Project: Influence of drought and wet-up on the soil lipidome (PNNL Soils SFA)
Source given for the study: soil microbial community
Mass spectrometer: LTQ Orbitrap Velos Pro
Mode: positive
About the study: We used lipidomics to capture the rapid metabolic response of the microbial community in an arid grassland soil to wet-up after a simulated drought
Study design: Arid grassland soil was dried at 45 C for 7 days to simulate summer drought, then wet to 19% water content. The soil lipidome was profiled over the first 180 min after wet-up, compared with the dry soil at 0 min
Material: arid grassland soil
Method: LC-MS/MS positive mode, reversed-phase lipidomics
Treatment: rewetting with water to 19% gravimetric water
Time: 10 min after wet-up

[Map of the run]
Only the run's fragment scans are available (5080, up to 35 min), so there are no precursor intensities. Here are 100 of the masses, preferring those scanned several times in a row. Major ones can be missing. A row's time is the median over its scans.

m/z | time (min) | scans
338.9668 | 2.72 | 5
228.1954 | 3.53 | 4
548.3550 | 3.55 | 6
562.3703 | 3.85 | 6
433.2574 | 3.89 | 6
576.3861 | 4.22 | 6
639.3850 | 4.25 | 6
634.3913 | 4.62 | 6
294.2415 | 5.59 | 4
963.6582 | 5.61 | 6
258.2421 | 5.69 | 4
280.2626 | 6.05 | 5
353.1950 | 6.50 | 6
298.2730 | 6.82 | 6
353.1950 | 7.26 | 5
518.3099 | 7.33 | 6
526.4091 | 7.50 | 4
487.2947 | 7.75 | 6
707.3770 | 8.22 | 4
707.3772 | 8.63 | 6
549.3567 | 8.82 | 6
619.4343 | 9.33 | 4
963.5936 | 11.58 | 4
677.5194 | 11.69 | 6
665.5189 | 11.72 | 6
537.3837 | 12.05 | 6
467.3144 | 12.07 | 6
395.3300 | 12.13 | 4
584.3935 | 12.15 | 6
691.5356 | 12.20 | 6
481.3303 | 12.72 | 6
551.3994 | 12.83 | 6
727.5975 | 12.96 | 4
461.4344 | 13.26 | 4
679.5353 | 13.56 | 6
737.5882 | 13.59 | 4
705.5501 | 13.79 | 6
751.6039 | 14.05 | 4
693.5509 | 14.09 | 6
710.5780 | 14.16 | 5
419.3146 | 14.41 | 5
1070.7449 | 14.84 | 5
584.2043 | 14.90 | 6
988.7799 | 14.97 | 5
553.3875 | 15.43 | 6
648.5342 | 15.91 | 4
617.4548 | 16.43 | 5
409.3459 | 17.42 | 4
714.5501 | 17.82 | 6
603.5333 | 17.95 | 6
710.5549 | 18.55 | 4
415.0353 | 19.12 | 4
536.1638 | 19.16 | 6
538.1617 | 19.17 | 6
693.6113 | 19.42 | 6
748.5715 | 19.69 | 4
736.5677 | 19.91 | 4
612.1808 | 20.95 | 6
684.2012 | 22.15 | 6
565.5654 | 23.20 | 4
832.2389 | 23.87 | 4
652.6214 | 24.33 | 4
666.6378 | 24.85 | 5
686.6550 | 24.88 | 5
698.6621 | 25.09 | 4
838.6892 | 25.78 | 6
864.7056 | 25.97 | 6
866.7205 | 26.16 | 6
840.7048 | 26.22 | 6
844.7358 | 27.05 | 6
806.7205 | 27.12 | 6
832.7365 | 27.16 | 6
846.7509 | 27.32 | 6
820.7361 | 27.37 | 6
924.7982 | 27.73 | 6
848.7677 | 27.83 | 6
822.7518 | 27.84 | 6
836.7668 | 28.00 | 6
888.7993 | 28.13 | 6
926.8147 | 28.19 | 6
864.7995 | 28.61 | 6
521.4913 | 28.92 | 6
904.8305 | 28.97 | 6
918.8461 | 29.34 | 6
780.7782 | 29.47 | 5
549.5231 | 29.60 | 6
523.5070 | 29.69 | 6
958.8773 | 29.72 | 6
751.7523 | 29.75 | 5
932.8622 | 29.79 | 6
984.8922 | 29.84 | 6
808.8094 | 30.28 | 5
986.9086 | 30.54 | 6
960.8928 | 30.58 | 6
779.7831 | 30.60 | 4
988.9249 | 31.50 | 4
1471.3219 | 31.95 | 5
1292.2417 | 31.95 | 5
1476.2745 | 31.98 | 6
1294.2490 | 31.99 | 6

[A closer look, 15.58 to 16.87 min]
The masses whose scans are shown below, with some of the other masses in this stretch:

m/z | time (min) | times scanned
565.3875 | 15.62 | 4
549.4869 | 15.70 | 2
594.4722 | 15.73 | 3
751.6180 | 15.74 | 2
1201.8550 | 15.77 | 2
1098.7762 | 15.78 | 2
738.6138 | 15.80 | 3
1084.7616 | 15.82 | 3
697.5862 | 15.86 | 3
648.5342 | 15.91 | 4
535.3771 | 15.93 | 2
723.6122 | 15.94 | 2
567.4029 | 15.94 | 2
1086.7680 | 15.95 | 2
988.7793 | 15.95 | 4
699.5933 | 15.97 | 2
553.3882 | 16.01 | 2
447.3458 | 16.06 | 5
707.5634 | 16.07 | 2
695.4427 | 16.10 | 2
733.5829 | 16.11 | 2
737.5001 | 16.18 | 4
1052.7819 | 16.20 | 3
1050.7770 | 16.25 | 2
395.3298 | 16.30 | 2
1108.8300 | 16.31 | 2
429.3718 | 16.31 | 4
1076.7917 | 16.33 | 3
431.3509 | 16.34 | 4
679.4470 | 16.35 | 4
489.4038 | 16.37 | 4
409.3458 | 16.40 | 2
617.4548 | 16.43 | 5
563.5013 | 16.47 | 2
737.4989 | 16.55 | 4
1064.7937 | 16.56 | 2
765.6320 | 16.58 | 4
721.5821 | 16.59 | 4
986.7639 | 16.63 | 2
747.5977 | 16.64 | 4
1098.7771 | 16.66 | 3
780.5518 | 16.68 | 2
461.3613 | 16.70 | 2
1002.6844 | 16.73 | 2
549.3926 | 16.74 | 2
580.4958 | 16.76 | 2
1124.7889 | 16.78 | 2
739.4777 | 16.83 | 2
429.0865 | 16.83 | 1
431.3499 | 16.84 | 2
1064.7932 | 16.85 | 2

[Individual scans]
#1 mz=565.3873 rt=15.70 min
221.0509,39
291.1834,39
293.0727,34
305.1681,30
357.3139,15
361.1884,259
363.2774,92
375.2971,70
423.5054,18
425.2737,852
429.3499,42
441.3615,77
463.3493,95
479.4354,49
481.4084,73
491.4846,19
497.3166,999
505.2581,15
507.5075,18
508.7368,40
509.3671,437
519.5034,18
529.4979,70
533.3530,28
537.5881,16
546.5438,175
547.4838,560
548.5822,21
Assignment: Best ion formula, uncertain: C36H53O5+. This scan alone may not settle the call. Some main peaks are unassigned, so the spectrum may be mixed.

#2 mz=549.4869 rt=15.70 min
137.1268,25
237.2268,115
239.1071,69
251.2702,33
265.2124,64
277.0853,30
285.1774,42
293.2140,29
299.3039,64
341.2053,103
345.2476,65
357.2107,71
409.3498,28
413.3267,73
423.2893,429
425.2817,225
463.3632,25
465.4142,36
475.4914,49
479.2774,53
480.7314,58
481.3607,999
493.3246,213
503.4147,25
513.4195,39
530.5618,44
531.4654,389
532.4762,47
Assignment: Best ion formula, uncertain: C35H65O4+. This scan alone may not settle the call. Some main peaks are unassigned, so the spectrum may be mixed.

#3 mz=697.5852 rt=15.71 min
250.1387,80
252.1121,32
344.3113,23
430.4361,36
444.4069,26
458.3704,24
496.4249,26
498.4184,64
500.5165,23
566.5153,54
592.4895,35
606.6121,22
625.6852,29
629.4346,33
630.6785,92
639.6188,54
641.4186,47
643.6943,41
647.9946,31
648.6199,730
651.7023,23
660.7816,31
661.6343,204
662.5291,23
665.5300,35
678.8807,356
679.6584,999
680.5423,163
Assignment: Reads as inorganic or metal-containing ion. (p = 0.65)

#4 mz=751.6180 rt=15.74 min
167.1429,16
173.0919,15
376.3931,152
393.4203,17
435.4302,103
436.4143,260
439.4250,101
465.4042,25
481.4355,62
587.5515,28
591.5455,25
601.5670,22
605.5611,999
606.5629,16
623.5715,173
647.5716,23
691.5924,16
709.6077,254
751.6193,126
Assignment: Mass differences fit C2H2O to 709.6077, C6H10O4 to 605.5611. Formula candidates: C44H83N2O7+, score 0.40. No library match.

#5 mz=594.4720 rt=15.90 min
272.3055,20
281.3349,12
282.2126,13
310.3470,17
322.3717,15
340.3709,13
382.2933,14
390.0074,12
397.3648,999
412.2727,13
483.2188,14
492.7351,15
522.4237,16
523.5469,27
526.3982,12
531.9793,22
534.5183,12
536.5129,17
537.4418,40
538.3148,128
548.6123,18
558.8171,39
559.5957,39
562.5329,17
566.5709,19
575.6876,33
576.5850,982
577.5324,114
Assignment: Best ion formula, uncertain: C35H64NO6+. This scan alone may not settle the call.

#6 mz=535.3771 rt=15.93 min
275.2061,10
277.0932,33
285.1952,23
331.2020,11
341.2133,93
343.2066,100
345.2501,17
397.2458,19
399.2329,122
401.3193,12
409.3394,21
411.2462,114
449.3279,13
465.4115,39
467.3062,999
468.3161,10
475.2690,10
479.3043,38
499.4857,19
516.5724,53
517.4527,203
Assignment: Best ion formula, uncertain: C35H51O4+. This scan alone may not settle the call. Some main peaks are unassigned, so the spectrum may be mixed.

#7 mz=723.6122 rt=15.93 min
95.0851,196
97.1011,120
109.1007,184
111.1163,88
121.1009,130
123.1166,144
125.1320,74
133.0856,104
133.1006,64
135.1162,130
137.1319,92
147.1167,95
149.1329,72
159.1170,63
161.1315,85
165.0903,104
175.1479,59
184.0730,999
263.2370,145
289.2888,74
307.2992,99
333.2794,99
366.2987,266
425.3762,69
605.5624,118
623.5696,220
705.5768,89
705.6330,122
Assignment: Low-mass fragments fit 161.1315 C12H17+, 159.1170 C12H15+, 147.1167 C11H15+, 137.1319 C10H17+, 135.1162 C10H15+, 133.1006 C10H13+, 133.0856 C6H13O3+, 125.1320 C9H17+, 123.1166 C9H15+, 121.1009 C9H13+, 111.1163 C8H15+, 109.1007 C8H13+, 97.1011 C7H13+, 95.0851 C7H11+. No formula scored well. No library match.

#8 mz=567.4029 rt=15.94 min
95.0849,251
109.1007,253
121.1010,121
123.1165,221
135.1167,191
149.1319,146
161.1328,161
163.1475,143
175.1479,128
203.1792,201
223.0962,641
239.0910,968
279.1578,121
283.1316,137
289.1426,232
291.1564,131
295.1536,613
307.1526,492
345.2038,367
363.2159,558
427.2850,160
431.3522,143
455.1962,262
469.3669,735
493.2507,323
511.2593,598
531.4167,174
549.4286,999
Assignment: The ion is C36H55O5+. (p = 0.99). Likely class: Prenol lipids.
Peaks:
469.3669 C31H49O3+ (loss of C5H6O2)
431.3522 C28H47O3+ (loss of C8H8O2)
363.2159 C21H31O5+
307.1526 C17H23O5+
295.1536 C16H23O5+
289.1426 C17H21O4+
283.1316 C18H19O3+
279.1578 C16H23O4+
239.0910 C12H15O5+
223.0962 C12H15O4+
203.1792 C15H23+
175.1479 C13H19+
163.1475 C12H19+
161.1328 C12H17+
149.1319 C11H17+
135.1167 C10H15+
123.1165 C9H15+
121.1010 C9H13+
109.1007 C8H13+
95.0849 C7H11+

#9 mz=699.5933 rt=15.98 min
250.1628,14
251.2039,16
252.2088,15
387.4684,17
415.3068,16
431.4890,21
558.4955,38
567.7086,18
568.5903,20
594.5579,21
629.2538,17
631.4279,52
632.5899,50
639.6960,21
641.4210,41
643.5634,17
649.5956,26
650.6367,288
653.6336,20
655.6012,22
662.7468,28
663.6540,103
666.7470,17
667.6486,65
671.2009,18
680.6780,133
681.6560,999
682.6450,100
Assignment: Reads as inorganic or metal-containing ion. (p = 0.65)

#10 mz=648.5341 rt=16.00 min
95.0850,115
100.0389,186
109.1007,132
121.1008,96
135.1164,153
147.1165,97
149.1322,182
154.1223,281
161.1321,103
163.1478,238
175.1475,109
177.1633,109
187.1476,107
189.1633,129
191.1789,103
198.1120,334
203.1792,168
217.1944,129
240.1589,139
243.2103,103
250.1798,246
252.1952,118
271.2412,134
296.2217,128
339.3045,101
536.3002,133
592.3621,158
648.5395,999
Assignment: Formula candidates: C43H70NO3+, score 0.83. Assuming C43H70NO3+: peaks explained: 339.3045 C25H39+, 296.2217 C17H30NO3+, 271.2412 C20H31+, 252.1952 C15H26NO2+, 250.1798 C15H24NO2+, 243.2103 C18H27+, 240.1589 C13H22NO3+, 217.1944 C16H25+, 203.1792 C15H23+, 198.1120 C10H16NO3+, 191.1789 C14H23+, 189.1633 C14H21+, 187.1476 C14H19+, 177.1633 C13H21+, 175.1475 C13H19+, 163.1478 C12H19+, 161.1321 C12H17+, 154.1223 C9H16NO+, 149.1322 C11H17+, 147.1165 C11H15+, 135.1164 C10H15+, 121.1008 C9H13+, 109.1007 C8H13+, 100.0389 C4H6NO2+, 95.0850 C7H11+. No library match.

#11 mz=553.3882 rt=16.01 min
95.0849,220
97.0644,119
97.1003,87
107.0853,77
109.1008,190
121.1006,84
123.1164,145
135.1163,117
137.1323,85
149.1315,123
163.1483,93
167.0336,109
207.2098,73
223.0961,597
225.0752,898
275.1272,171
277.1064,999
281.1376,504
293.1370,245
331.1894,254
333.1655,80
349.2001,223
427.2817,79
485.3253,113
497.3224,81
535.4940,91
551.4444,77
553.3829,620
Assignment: Mass differences fit C5H8 to 485.3253. Formula candidates: C35H53O5+, score 0.86. If right, neutral C35H52O5, [M+H]+. Assuming C35H53O5+: fragment formulas: 485.3253 C30H45O5+, 427.2817 C27H39O4+, 349.2001 C20H29O5+, 331.1894 C20H27O4+, 293.1370 C16H21O5+, 281.1376 C15H21O5+, 277.1064 C15H17O5+, 275.1272 C16H19O4+, 225.0752 C11H13O5+, 223.0961 C12H15O4+, 207.2098 C15H27+, 167.0336 C8H7O4+, 163.1483 C12H19+, 149.1315 C11H17+, 137.1323 C10H17+, 135.1163 C10H15+, 123.1164 C9H15+, 121.1006 C9H13+, 109.1008 C8H13+, 107.0853 C8H11+, 97.1003 C7H13+, 97.0644 C6H9O+, 95.0849 C7H11+. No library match.

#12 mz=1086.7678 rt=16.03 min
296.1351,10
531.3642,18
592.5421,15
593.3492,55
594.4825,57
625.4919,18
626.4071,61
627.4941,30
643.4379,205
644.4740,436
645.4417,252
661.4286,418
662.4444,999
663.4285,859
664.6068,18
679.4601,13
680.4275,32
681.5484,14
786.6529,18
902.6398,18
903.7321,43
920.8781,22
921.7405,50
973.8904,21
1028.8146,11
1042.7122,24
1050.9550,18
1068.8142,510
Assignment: Best ion formula, uncertain: C70H104NO8+. This ion alone may not settle the call. (p = 0.63).
Peaks:
903.7321 C66H95O+ (loss of C4H9NO7)
663.4285 C44H57NO4+•
662.4444 C49H58O+•
643.4379 C45H57NO2+•

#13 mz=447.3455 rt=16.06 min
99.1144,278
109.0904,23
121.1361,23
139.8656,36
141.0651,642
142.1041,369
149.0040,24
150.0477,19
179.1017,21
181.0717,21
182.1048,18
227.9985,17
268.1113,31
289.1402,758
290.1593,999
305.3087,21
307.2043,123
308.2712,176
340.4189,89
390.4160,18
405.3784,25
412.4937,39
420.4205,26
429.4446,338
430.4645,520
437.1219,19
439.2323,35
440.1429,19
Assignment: The ion is C28H47O4+. This scan alone may not settle the call. Some main peaks are unassigned, so the spectrum may be mixed.

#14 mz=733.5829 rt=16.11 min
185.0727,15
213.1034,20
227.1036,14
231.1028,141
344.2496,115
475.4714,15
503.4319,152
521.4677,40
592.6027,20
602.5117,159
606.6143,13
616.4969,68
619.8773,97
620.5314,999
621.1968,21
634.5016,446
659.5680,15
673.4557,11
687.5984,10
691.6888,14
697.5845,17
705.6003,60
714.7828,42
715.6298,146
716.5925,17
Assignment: Formula candidates: C40H82N2O7P+, score 0.46. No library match.

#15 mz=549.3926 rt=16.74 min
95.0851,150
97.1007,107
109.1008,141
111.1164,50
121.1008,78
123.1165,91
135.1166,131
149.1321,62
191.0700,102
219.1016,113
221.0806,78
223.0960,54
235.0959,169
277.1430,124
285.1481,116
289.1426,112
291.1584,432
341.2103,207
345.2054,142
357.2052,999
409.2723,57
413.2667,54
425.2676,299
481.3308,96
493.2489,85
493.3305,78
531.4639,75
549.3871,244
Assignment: Best ion formula, uncertain: C36H53O4+. (p = 0.79). Likely class: Prenol lipids.
Peaks:
549.3871 precursor
493.3305 C32H45O4+ (loss of C4H8)
481.3308 C31H45O4+ (loss of C5H8)
425.2676 C27H37O4+ (loss of C9H16)
413.2667 C26H37O4+ (loss of C10H16)
409.2723 C27H37O3+ (loss of C9H16O)
357.2052 C22H29O4+ (loss of C14H24)
345.2054 C21H29O4+
341.2103 C22H29O3+
291.1584 C17H23O4+
289.1426 C17H21O4+
285.1481 C18H21O3+
277.1430 C16H21O4+
235.0959 C13H15O4+
223.0960 C12H15O4+
221.0806 C12H13O4+
219.1016 C13H15O3+
191.0700 C11H11O3+
149.1321 C11H17+
135.1166 C10H15+
123.1165 C9H15+
121.1008 C9H13+
111.1164 C8H15+
109.1008 C8H13+
97.1007 C7H13+
95.0851 C7H11+

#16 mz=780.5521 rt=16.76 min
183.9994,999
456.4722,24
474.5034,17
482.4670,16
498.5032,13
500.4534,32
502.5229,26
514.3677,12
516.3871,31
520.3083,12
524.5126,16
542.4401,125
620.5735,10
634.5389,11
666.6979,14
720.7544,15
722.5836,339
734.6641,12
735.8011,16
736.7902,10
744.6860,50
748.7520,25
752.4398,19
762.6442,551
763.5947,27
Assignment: Likely the lipid PC 36:5 (C44H78NO8P, [M+H]+).

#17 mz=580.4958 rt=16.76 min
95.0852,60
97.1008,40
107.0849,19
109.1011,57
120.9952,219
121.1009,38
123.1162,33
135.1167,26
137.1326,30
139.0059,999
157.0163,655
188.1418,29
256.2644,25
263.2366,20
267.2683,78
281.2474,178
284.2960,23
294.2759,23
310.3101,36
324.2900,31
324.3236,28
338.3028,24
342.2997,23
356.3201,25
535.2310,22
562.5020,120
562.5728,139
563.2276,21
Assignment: Low-mass fragments fit 109.1011 C8H13+, 95.0852 C7H11+. No formula scored well. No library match.

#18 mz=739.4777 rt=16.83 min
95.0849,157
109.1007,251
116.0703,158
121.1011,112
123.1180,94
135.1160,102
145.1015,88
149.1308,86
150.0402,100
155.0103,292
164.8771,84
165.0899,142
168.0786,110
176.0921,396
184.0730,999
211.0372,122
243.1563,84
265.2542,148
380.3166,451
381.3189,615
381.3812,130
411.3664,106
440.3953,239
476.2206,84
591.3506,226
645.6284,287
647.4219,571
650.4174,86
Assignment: Low-mass fragments fit 145.1015 C11H13+, 135.1160 C10H15+, 121.1011 C9H13+, 116.0703 C5H10NO2+, 109.1007 C8H13+, 95.0849 C7H11+. No formula scored well. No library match.

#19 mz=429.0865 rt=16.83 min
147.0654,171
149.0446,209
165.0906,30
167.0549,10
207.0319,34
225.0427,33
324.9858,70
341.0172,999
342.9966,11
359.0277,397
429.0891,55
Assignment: Reads as siloxane background ion. (p = 0.95)

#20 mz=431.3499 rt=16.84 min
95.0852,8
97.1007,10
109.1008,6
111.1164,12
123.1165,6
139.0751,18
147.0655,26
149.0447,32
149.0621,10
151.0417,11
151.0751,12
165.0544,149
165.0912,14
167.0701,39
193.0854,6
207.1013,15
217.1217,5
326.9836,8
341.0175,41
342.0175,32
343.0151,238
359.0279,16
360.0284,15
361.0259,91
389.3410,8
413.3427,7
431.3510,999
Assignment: Best ion formula, uncertain: C28H47O3+. This spectrum alone may not be enough to confirm it.

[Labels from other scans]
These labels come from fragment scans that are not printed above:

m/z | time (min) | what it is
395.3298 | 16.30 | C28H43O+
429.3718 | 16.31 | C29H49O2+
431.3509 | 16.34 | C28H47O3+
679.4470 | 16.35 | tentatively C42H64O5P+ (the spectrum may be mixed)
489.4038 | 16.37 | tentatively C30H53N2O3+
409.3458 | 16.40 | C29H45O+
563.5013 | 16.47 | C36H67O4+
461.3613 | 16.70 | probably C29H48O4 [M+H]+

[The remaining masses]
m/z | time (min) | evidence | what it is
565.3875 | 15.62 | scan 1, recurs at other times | tentatively C36H53O5+ (the spectrum may be mixed) (perhaps background, or a peak's tail)
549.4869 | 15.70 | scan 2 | tentatively C35H65O4+ (the spectrum may be mixed)
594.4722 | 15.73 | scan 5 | tentatively C35H64NO6+
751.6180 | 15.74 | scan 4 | unassigned
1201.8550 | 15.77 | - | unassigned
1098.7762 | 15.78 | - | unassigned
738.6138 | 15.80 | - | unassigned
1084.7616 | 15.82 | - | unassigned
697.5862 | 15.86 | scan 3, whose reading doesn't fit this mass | unassigned
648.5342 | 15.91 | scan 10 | unassigned
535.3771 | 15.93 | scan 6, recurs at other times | tentatively C35H51O4+ (the spectrum may be mixed) (perhaps background, or a peak's tail)
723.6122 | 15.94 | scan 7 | unassigned
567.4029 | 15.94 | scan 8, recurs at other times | C36H55O5+ (perhaps background, or a peak's tail)
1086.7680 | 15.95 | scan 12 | tentatively C70H104NO8+
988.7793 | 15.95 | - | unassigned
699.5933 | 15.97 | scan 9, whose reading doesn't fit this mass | unassigned
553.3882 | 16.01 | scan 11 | unassigned
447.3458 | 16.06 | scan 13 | probably C28H47O4+ (the spectrum may be mixed)
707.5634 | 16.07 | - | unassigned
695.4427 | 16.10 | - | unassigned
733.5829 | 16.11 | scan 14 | unassigned
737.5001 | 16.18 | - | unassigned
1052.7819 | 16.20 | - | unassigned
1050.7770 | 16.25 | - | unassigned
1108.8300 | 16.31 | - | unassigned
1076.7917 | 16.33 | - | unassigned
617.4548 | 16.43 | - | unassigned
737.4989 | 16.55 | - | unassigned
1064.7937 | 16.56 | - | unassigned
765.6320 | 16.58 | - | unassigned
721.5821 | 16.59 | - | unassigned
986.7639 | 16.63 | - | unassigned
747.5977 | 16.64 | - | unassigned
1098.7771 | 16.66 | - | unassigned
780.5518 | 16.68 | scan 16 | likely PC 36:5, C44H78NO8P [M+H]+
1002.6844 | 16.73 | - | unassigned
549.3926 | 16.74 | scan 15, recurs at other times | tentatively C36H53O4+ (perhaps background, or a peak's tail)
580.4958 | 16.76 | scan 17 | unassigned
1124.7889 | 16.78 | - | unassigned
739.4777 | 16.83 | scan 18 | unassigned
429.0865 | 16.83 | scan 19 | probably a siloxane background ion
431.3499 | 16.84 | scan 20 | tentatively C28H47O3+
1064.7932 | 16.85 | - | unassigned